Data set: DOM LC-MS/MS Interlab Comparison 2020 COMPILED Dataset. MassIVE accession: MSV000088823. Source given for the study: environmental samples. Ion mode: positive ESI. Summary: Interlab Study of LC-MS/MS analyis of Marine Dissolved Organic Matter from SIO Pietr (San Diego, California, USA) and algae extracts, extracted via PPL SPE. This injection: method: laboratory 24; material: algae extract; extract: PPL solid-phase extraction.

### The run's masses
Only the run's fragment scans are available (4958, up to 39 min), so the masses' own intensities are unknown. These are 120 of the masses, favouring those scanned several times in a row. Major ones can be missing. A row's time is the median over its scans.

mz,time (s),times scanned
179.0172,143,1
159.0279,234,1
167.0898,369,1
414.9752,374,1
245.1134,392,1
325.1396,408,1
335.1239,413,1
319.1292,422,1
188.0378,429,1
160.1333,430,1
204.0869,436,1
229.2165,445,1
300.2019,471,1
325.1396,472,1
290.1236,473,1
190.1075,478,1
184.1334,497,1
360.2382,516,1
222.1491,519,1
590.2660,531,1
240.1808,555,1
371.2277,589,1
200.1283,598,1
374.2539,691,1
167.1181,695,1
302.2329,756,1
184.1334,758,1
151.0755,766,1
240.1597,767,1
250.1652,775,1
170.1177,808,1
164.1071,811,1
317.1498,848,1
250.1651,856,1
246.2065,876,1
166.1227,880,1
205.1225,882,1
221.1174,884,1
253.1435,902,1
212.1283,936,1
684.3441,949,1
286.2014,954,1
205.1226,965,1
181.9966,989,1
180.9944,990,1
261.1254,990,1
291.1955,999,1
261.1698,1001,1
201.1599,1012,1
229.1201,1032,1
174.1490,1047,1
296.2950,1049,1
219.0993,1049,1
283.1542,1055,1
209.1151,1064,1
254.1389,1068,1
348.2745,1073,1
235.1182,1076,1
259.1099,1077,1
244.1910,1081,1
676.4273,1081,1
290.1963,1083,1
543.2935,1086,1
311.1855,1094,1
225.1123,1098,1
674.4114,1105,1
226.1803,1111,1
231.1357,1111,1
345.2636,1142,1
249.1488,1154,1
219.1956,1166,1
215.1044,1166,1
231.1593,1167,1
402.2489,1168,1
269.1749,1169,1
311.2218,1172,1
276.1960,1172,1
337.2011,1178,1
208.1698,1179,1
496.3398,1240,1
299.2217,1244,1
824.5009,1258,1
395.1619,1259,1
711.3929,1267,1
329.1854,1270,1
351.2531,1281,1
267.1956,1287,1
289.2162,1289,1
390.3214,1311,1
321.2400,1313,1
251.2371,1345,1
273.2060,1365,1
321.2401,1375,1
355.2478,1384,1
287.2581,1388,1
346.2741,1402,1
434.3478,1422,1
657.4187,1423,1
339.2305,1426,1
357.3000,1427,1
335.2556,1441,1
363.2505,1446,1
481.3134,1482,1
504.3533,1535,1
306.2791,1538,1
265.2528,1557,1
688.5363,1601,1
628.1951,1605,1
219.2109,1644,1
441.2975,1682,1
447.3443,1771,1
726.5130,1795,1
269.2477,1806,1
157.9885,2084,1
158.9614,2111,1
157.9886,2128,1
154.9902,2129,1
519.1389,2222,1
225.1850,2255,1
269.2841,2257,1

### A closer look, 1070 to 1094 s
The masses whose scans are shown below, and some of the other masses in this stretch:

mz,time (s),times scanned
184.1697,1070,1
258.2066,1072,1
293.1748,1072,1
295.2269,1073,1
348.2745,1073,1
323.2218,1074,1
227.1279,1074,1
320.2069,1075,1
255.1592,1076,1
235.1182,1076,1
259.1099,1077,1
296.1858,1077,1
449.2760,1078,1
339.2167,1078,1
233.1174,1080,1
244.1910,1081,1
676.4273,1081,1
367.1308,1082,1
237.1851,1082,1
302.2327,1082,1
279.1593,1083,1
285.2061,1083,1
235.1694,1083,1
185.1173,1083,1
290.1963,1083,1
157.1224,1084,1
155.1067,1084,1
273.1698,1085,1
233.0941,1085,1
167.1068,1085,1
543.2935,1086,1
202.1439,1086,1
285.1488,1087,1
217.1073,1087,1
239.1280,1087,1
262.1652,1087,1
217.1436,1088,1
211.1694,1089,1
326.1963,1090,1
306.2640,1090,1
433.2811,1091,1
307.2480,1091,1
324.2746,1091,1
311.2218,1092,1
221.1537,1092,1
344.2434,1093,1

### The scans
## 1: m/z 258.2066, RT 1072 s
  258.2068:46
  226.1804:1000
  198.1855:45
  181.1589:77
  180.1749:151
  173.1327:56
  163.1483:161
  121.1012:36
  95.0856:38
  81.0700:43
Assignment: The ion is C14H28NO3+. Confidence 1.00. Class: Fatty Acyls.
Fragment ions:
  258.2068 = C14H28NO3+ precursor
  226.1804 = C13H24NO2+ (loss of CH4O)
  198.1855 = C12H24NO+ (loss of C2H4O2)
  181.1589 = C12H21O+ (loss of C2H7NO2)
  180.1749 = C12H22N+ (loss of C2H6O3)
  173.1327 = C13H17+
  163.1483 = C12H19+
  81.0700 = C6H9+

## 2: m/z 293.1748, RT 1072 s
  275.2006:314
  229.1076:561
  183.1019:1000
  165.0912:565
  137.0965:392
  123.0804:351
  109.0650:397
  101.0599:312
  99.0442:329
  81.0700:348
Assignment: The ion is C17H25O4+. Confidence 0.98.
Fragment ions:
  183.1019 = C10H15O3+
  165.0912 = C10H13O2+
  137.0965 = C9H13O+
  123.0804 = C8H11O+
  109.0650 = C7H9O+
  101.0599 = C5H9O2+
  99.0442 = C5H7O2+
  81.0700 = C6H9+

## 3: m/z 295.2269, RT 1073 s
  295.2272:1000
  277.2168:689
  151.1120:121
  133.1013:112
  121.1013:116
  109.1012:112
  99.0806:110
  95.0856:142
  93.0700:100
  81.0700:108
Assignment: The ion is C18H31O3+. Confidence 1.00.
Fragment ions:
  295.2272 = C18H31O3+ precursor
  277.2168 = C18H29O2+ (loss of H2O)
  151.1120 = C10H15O+
  133.1013 = C10H13+
  109.1012 = C8H13+
  99.0806 = C6H11O+
  95.0856 = C7H11+
  93.0700 = C7H9+
  81.0700 = C6H9+

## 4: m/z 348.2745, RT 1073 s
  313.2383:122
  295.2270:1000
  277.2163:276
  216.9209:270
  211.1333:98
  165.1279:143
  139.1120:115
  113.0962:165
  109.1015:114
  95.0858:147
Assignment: Ion C18H38NO5+, likely [M+NH4]+ of C18H34O5; structure open. Confidence 0.93.
Fragment ions:
  313.2383 = C18H33O4+ (loss of H2O + NH3)
  295.2270 = C18H31O3+ (loss of 2 H2O + NH3)
  277.2163 = C18H29O2+
  165.1279 = C11H17O+
  139.1120 = C9H15O+
  113.0962 = C7H13O+
  109.1015 = C8H13+
  95.0858 = C7H11+

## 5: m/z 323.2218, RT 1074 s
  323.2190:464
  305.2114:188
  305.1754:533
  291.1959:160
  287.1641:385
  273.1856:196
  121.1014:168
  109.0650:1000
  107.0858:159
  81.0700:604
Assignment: The ion is C19H31O4+. Confidence 1.00.
Fragment ions:
  323.2190 = C19H31O4+ precursor
  305.2114 = C19H29O3+ (loss of H2O)
  291.1959 = C18H27O3+ (loss of CH4O)
  273.1856 = C18H25O2+
  109.0650 = C7H9O+
  107.0858 = C8H11+
  81.0700 = C6H9+

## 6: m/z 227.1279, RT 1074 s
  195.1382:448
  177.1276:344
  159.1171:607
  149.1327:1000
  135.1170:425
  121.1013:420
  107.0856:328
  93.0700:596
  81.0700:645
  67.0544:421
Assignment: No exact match. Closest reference: Dodecanedioic acid, O=C(O)CCCCCCCCCCC(=O)O ([M+H]+ 231.1591), shifted by -4.0313 (-H4). (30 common, 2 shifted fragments) That gives C12H18O4 ([M+H]+). The scaffold is a hypothesis.
Fragment ions:
  149.1327 = C11H17+ (loss of CH2O4)
  135.1170 = C10H15+ (loss of C2H4O4)
  107.0856 = C8H11+
  93.0700 = C7H9+
  81.0700 = C6H9+
  67.0544 = C5H7+

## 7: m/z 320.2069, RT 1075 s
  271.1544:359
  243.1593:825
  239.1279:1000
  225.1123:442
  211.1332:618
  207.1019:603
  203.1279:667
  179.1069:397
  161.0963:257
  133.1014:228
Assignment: The ion is C15H30NO6+. Confidence 1.00.
Fragment ions:
  271.1544 = C14H23O5+
  243.1593 = C13H23O4+ (loss of C2H7NO2)
  239.1279 = C13H19O4+
  225.1123 = C12H17O4+
  211.1332 = C12H19O3+
  207.1019 = C12H15O3+
  203.1279 = C10H19O4+
  161.0963 = C11H13O+
  133.1014 = C10H13+

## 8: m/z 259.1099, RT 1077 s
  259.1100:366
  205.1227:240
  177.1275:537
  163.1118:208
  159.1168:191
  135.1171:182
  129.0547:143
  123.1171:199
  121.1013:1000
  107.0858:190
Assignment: Best ion formula, uncertain: C13H20ClO3+. Confidence 0.65.
Fragment ions:
  259.1100 = C13H20ClO3+ precursor
  205.1227 = C13H17O2+
  177.1275 = C12H17O+ (loss of CH3ClO2)
  163.1118 = C11H15O+ (loss of C2H5ClO2)
  159.1168 = C12H15+
  135.1171 = C10H15+
  129.0547 = C6H9O3+
  123.1171 = C9H15+
  107.0858 = C8H11+

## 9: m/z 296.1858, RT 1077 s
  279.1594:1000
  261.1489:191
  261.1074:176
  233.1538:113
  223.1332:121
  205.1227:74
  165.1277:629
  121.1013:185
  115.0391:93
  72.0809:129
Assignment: The ion is C16H26NO4+. Confidence 1.00.
Fragment ions:
  279.1594 = C16H23O4+ (loss of NH3)
  261.1489 = C16H21O3+ (loss of H2O + NH3)
  233.1538 = C15H21O2+ (loss of CH5NO2)
  223.1332 = C13H19O3+ (loss of C3H7NO)
  205.1227 = C13H17O2+ (loss of C3H9NO2)
  165.1277 = C11H17O+
  115.0391 = C5H7O3+

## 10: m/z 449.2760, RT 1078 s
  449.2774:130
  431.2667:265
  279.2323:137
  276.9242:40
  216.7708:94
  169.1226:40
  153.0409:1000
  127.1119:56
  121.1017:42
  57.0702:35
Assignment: Neutral losses: H2O to 431.2667. Formula candidates: C23H37N4O5+, score 0.75. The first would be C23H36N4O5 as [M+H]+. If C23H37N4O5+: peaks explained: 431.2667 C23H35N4O4+, 279.2323 C18H31O2+, 153.0409 C5H5N4O2+, 127.1119 C8H15O+.

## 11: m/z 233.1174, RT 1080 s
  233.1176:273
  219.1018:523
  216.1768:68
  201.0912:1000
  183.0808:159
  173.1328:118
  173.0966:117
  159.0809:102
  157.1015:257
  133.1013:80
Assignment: The ion is C14H17O3+. Confidence 1.00.
Fragment ions:
  233.1176 = C14H17O3+ precursor
  219.1018 = C13H15O3+ (loss of CH2)
  201.0912 = C13H13O2+ (loss of CH4O)
  183.0808 = C13H11O+
  173.0966 = C12H13O+ (loss of C2H4O2)
  159.0809 = C11H11O+ (loss of C3H6O2)
  157.1015 = C12H13+ (loss of C2H4O3)
  133.1013 = C10H13+

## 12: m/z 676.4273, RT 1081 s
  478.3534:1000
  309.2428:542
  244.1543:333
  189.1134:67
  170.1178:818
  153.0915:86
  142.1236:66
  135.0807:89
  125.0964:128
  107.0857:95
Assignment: Best ion formula, uncertain: C34H62NO12+. Confidence 0.88.
Fragment ions:
  478.3534 = C28H48NO5+
  309.2428 = C19H33O3+
  244.1543 = C12H22NO4+
  189.1134 = C9H17O4+
  170.1178 = C9H16NO2+
  153.0915 = C9H13O2+
  142.1236 = C8H16NO+
  135.0807 = C9H11O+
  125.0964 = C8H13O+
  107.0857 = C8H11+

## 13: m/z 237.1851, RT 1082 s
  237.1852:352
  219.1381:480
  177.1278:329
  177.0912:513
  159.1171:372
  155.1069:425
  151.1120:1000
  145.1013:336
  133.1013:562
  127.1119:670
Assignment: The ion is C15H25O2+. Confidence 1.00.
Fragment ions:
  237.1852 = C15H25O2+ precursor
  177.1278 = C12H17O+ (loss of C3H8O)
  159.1171 = C12H15+
  155.1069 = C9H15O2+ (loss of C6H10)
  151.1120 = C10H15O+ (loss of C5H10O)
  133.1013 = C10H13+
  127.1119 = C8H15O+

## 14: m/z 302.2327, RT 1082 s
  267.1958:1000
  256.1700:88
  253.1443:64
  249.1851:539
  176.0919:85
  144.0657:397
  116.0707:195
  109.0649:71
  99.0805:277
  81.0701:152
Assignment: Best ion formula, uncertain: C16H32NO4+. Confidence 0.86.
Fragment ions:
  267.1958 = C16H27O3+ (loss of H2O + NH3)
  249.1851 = C16H25O2+ (loss of 2 H2O + NH3)
  176.0919 = C7H14NO4+
  109.0649 = C7H9O+
  99.0805 = C6H11O+
  81.0701 = C6H9+

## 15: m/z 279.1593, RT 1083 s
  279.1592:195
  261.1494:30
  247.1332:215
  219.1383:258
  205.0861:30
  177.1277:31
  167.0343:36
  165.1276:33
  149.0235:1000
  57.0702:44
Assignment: Ion C16H23O4+, likely [M+H]+ of C16H22O4; structure open. Confidence 1.00. Class: Benzene and substituted derivatives.
Fragment ions:
  279.1592 = C16H23O4+ precursor
  247.1332 = C15H19O3+ (loss of CH4O)
  219.1383 = C14H19O2+ (loss of C2H4O2)
  149.0235 = C8H5O3+
  57.0702 = C4H9+

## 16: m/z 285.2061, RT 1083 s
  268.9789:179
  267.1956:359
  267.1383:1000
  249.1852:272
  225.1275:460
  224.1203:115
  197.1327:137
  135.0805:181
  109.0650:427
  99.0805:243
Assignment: Ion C16H29O4+, likely [M+H]+ of C16H28O4; structure open.

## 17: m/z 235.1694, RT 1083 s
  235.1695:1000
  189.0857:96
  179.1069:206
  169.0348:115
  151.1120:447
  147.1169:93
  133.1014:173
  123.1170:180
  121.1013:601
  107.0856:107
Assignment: The ion is C15H23O2+. Confidence 1.00.
Fragment ions:
  235.1695 = C15H23O2+ precursor
  179.1069 = C11H15O2+ (loss of C4H8)
  151.1120 = C10H15O+ (loss of C5H8O)
  147.1169 = C11H15+ (loss of C4H8O2)
  133.1014 = C10H13+
  123.1170 = C9H15+
  107.0856 = C8H11+

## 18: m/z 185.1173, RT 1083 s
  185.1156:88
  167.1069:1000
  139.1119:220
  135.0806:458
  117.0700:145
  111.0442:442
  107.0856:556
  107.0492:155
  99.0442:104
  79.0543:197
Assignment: The ion is C10H17O3+. Confidence 1.00.
Fragment ions:
  185.1156 = C10H17O3+ precursor
  167.1069 = C10H15O2+ (loss of H2O)
  139.1119 = C9H15O+ (loss of CH2O2)
  135.0806 = C9H11O+
  117.0700 = C9H9+
  111.0442 = C6H7O2+ (loss of C4H10O)
  107.0856 = C8H11+ (loss of C2H6O3)
  107.0492 = C7H7O+
  99.0442 = C5H7O2+ (loss of C5H10O)
  79.0543 = C6H7+

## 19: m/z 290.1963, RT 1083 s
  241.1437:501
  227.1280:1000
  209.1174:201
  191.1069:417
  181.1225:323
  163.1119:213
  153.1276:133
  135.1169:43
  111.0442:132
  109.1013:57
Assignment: Ion C14H28NO5+, likely [M+NH4]+ of C14H24O5; structure open. Confidence 1.00.
Fragment ions:
  241.1437 = C13H21O4+
  227.1280 = C12H19O4+
  209.1174 = C12H17O3+
  191.1069 = C12H15O2+
  181.1225 = C11H17O2+
  163.1119 = C11H15O+
  153.1276 = C10H17O+
  135.1169 = C10H15+
  111.0442 = C6H7O2+
  109.1013 = C8H13+

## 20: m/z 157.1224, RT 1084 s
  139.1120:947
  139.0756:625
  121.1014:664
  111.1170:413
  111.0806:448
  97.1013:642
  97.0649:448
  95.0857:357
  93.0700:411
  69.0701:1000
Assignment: Ion C9H17O2+, likely [M+H]+ of C9H16O2; structure open. Confidence 0.93.
Ranked candidates for C9H16O2 [M+H]+:
  Delta-nonalactone, CCCCC1CCCC(=O)O1, p=0.10
  Allyl hexanoate, C=CCOC(=O)CCCCC, p=0.08
  Hept-trans-2-en-1-yl acetate, CCCCC=CCOC(C)=O, p=0.06
  8-ethyloxocan-2-one, CCC1CCCCCC(=O)O1, p=0.06
  -Nonanolactone, CCCCCC1CCC(=O)O1, p=0.05
  not listed, p=0.65
Fragment ions:
  139.1120 = C9H15O+ (loss of H2O)
  111.1170 = C8H15+ (loss of CH2O2)
  111.0806 = C7H11O+ (loss of C2H6O)
  97.1013 = C7H13+ (loss of C2H4O2)
  97.0649 = C6H9O+ (loss of C3H8O)
  95.0857 = C7H11+ (loss of C2H6O2)
  93.0700 = C7H9+
  69.0701 = C5H9+ (loss of C4H8O2)

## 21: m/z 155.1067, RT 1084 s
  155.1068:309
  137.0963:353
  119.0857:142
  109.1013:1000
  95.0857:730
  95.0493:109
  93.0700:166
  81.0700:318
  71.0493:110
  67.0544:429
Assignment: The ion is C9H15O2+. Confidence 1.00.
Fragment ions:
  155.1068 = C9H15O2+ precursor
  137.0963 = C9H13O+ (loss of H2O)
  119.0857 = C9H11+ (loss of 2 H2O)
  109.1013 = C8H13+ (loss of CH2O2)
  95.0857 = C7H11+ (loss of C2H4O2)
  95.0493 = C6H7O+ (loss of C3H8O)
  93.0700 = C7H9+ (loss of C2H6O2)
  81.0700 = C6H9+ (loss of C3H6O2)
  71.0493 = C4H7O+ (loss of C5H8O)
  67.0544 = C5H7+ (loss of C4H8O2)

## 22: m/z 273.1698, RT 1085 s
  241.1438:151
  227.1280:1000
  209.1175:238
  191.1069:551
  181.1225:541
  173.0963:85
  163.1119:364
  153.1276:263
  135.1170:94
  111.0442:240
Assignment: Appears at about the same time as scan 19, and the two masses fit one molecule, C14H24O5, as [M+NH4]+ there and [M+H]+ here. That would make the ion C14H25O5+.
Fragment ions:
  241.1438 = C13H21O4+ (loss of CH4O)
  227.1280 = C12H19O4+ (loss of C2H6O)
  209.1175 = C12H17O3+
  191.1069 = C12H15O2+
  181.1225 = C11H17O2+ (loss of C3H8O3)
  173.0963 = C12H13O+
  163.1119 = C11H15O+
  153.1276 = C10H17O+
  135.1170 = C10H15+
  111.0442 = C6H7O2+

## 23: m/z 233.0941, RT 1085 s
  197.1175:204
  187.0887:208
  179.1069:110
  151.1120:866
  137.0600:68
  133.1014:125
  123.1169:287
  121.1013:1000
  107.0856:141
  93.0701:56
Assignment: Neutral losses: HCl to 197.1175, CH2O2 to 187.0887. Fragments with one fitting formula: 151.1120 C10H15O+, 137.0600 C8H9O2+, 133.1014 C10H13+, 123.1169 C9H15+, 107.0856 C8H11+, 93.0701 C7H9+. Formula candidates: C10H18O4P+, score 0.48; C11H18ClO3+, score 0.36.

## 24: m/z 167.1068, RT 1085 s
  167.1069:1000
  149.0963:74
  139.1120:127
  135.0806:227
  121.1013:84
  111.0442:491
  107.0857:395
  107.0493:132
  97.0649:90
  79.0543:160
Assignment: The ion is C10H15O2+. Confidence 1.00.
Fragment ions:
  167.1069 = C10H15O2+ precursor
  149.0963 = C10H13O+ (loss of H2O)
  139.1120 = C9H15O+ (loss of CO)
  135.0806 = C9H11O+ (loss of CH4O)
  111.0442 = C6H7O2+ (loss of C4H8)
  107.0857 = C8H11+ (loss of C2H4O2)
  107.0493 = C7H7O+ (loss of C3H8O)
  97.0649 = C6H9O+ (loss of C4H6O)
  79.0543 = C6H7+ (loss of C4H8O2)

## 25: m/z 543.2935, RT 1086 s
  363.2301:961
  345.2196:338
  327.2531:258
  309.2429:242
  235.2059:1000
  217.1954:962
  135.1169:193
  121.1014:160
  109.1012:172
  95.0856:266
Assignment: Neutral losses: C6H12O6 to 363.2301. Formula candidates: C24H48O11P+, score 0.87. The first would be C24H47O11P as [M+H]+. If C24H48O11P+: fragment formulas: 363.2301 C18H36O5P+, 345.2196 C18H34O4P+, 327.2531 C19H35O4+, 309.2429 C19H33O3+, 235.2059 C16H27O+, 217.1954 C16H25+, 135.1169 C10H15+, 109.1012 C8H13+, 95.0856 C7H11+.

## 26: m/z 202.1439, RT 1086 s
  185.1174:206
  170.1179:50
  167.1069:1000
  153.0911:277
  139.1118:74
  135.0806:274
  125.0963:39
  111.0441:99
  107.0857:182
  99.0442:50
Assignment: Ion C10H20NO3+, likely [M+NH4]+ of C10H16O3; structure open. Confidence 0.99.
Fragment ions:
  185.1174 = C10H17O3+ (loss of NH3)
  170.1179 = C9H16NO2+ (loss of CH4O)
  167.1069 = C10H15O2+ (loss of H2O + NH3)
  153.0911 = C9H13O2+
  139.1118 = C9H15O+ (loss of CH5NO2)
  135.0806 = C9H11O+
  111.0441 = C6H7O2+
  107.0857 = C8H11+
  99.0442 = C5H7O2+

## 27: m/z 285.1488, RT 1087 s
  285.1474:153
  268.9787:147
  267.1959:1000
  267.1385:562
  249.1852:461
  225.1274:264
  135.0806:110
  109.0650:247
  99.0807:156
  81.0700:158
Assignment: The ion is C18H21O3+.

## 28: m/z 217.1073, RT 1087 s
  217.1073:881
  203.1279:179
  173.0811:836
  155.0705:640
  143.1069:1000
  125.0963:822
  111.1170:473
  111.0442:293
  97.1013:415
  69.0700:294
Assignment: The ion is C10H17O5+. Confidence 0.93.
Fragment ions:
  217.1073 = C10H17O5+ precursor
  173.0811 = C8H13O4+ (loss of C2H4O)
  155.0705 = C8H11O3+ (loss of C2H6O2)
  143.1069 = C8H15O2+ (loss of C2H2O3)
  125.0963 = C8H13O+ (loss of C2H4O4)
  111.1170 = C8H15+
  111.0442 = C6H7O2+
  97.1013 = C7H13+
  69.0700 = C5H9+

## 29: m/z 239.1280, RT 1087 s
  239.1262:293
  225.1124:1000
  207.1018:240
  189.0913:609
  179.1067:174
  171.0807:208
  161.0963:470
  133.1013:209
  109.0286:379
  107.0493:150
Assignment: The ion is C13H19O4+. Confidence 1.00.
Fragment ions:
  239.1262 = C13H19O4+ precursor
  225.1124 = C12H17O4+ (loss of CH2)
  207.1018 = C12H15O3+ (loss of CH4O)
  189.0913 = C12H13O2+
  179.1067 = C11H15O2+ (loss of C2H4O2)
  171.0807 = C12H11O+
  161.0963 = C11H13O+ (loss of C2H6O3)
  133.1013 = C10H13+
  109.0286 = C6H5O2+
  107.0493 = C7H7O+

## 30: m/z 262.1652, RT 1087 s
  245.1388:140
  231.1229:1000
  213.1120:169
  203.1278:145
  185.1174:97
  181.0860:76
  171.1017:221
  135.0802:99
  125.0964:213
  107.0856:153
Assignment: The ion is C12H24NO5+. Confidence 1.00.
Fragment ions:
  245.1388 = C12H21O5+ (loss of NH3)
  231.1229 = C11H19O5+ (loss of CH5N)
  213.1120 = C11H17O4+
  203.1278 = C10H19O4+ (loss of C2H5NO)
  185.1174 = C10H17O3+ (loss of C2H7NO2)
  181.0860 = C10H13O3+
  171.1017 = C9H15O3+ (loss of C3H9NO2)
  135.0802 = C9H11O+
  125.0964 = C8H13O+
  107.0856 = C8H11+

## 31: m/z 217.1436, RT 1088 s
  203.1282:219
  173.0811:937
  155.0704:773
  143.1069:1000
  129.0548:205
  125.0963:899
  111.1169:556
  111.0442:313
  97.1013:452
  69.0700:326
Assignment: The ion is C11H21O4+. Confidence 0.96.
Fragment ions:
  203.1282 = C10H19O4+ (loss of CH2)
  173.0811 = C8H13O4+ (loss of C3H8)
  155.0704 = C8H11O3+
  143.1069 = C8H15O2+ (loss of C3H6O2)
  129.0548 = C6H9O3+ (loss of C5H12O)
  125.0963 = C8H13O+ (loss of C3H8O3)
  111.1169 = C8H15+
  111.0442 = C6H7O2+
  97.1013 = C7H13+
  69.0700 = C5H9+

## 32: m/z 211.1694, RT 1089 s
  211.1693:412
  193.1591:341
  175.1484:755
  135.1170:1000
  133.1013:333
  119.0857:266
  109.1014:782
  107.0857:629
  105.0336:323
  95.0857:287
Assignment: Ion C13H23O2+, likely [M+H]+ of C13H22O2; structure open. Confidence 0.80.
Fragment ions:
  211.1693 = C13H23O2+ precursor
  193.1591 = C13H21O+ (loss of H2O)
  175.1484 = C13H19+ (loss of 2 H2O)
  135.1170 = C10H15+ (loss of C3H8O2)
  133.1013 = C10H13+
  109.1014 = C8H13+
  107.0857 = C8H11+
  95.0857 = C7H11+

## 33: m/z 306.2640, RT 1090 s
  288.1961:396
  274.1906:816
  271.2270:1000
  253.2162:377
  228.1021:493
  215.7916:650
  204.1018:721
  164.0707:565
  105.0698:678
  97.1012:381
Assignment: Best ion formula, uncertain: C16H36NO4+.

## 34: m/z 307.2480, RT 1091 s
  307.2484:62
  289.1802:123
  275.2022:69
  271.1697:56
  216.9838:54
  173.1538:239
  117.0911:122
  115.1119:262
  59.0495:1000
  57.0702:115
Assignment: Ion C16H35O5+, likely [M+H]+ of C16H34O5; structure open. Confidence 0.94. Class: Organooxygen compounds.
Fragment ions:
  307.2484 = C16H35O5+ precursor
  173.1538 = C10H21O2+
  117.0911 = C6H13O2+
  115.1119 = C7H15O+
  59.0495 = C3H7O+
  57.0702 = C4H9+

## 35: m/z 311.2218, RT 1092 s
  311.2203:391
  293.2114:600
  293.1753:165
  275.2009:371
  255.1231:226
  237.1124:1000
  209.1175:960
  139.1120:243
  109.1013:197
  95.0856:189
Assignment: The ion is C18H31O4+. Confidence 0.99.
Fragment ions:
  311.2203 = C18H31O4+ precursor
  293.2114 = C18H29O3+ (loss of H2O)
  275.2009 = C18H27O2+ (loss of 2 H2O)
  209.1175 = C12H17O3+
  139.1120 = C9H15O+
  109.1013 = C8H13+
  95.0856 = C7H11+

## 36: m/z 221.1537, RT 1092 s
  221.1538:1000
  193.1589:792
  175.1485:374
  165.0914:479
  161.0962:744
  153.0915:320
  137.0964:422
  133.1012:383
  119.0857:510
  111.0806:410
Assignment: The ion is C14H21O2+. Confidence 1.00.
Fragment ions:
  221.1538 = C14H21O2+ precursor
  193.1589 = C13H21O+ (loss of CO)
  175.1485 = C13H19+ (loss of CH2O2)
  165.0914 = C10H13O2+ (loss of C4H8)
  161.0962 = C11H13O+ (loss of C3H8O)
  153.0915 = C9H13O2+ (loss of C5H8)
  137.0964 = C9H13O+ (loss of C5H8O)
  133.1012 = C10H13+ (loss of C4H8O2)
  119.0857 = C9H11+
  111.0806 = C7H11O+

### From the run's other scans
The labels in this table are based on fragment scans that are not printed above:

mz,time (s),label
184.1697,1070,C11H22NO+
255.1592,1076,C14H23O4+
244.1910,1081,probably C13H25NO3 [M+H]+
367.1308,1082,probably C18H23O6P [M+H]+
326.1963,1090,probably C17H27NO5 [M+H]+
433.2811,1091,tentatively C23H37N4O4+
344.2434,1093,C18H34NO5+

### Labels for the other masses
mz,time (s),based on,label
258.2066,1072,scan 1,C14H28NO3+
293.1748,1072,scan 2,C17H25O4+
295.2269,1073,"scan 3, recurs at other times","C18H31O3+ (perhaps background, or a peak's tail)"
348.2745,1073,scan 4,probably C18H34O5 [M+NH4]+
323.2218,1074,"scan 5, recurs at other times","C19H31O4+ (perhaps background, or a peak's tail)"
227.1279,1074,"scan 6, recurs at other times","probably C12H18O4 [M+H]+ (perhaps background, or a peak's tail)"
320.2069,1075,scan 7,C15H30NO6+
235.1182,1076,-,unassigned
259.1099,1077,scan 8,tentatively C13H20ClO3+
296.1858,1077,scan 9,C16H26NO4+
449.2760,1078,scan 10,unassigned
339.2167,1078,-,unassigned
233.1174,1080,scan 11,C14H17O3+
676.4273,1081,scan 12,tentatively C34H62NO12+
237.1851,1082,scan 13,C15H25O2+
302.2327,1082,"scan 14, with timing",probably [M+NH4]+ of the molecule that gives 285.2061 (C16H28O4)
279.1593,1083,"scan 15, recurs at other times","probably C16H22O4 [M+H]+ (perhaps background, or a peak's tail)"
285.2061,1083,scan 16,probably C16H28O4 [M+H]+
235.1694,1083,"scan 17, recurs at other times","C15H23O2+ (perhaps background, or a peak's tail)"
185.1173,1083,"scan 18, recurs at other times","C10H17O3+ (perhaps background, or a peak's tail)"
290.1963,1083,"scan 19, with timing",probably [M+NH4]+ of the molecule that gives 273.1698 (C14H24O5)
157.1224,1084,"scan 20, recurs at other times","probably C9H16O2 [M+H]+ (perhaps background, or a peak's tail)"
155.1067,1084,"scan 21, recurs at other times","C9H15O2+ (perhaps background, or a peak's tail)"
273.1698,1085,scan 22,probably C14H24O5 [M+H]+
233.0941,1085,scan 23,unassigned
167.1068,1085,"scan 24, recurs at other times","C10H15O2+ (perhaps background, or a peak's tail)"
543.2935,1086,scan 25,unassigned
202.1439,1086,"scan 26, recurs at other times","probably C10H16O3 [M+NH4]+ (perhaps background, or a peak's tail)"
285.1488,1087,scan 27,probably C18H21O3+
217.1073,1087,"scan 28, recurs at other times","C10H17O5+ (perhaps background, or a peak's tail)"
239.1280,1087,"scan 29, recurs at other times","C13H19O4+ (perhaps background, or a peak's tail)"
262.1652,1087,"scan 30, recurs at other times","C12H24NO5+ (perhaps background, or a peak's tail)"
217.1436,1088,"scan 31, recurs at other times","C11H21O4+ (perhaps background, or a peak's tail)"
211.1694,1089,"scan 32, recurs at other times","probably C13H22O2 [M+H]+ (perhaps background, or a peak's tail)"
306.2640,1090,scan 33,tentatively C16H36NO4+
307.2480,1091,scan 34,probably C16H34O5 [M+H]+
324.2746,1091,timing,probably [M+NH4]+ of the molecule that gives 307.2480 (C16H34O5)
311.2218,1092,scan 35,C18H31O4+
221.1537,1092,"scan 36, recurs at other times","C14H21O2+ (perhaps background, or a peak's tail)"

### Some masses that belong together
- At 1083 s, 2 masses probably come from one molecule, C16H28O4: 285.2061 [M+H]+ and 302.2327 [M+NH4]+.
- At 1085 s, 2 masses probably come from one molecule, C14H24O5: 273.1698 [M+H]+ and 290.1963 [M+NH4]+.
- At 1091 s, 2 masses probably come from one molecule, C16H34O5: 307.2480 [M+H]+ and 324.2746 [M+NH4]+.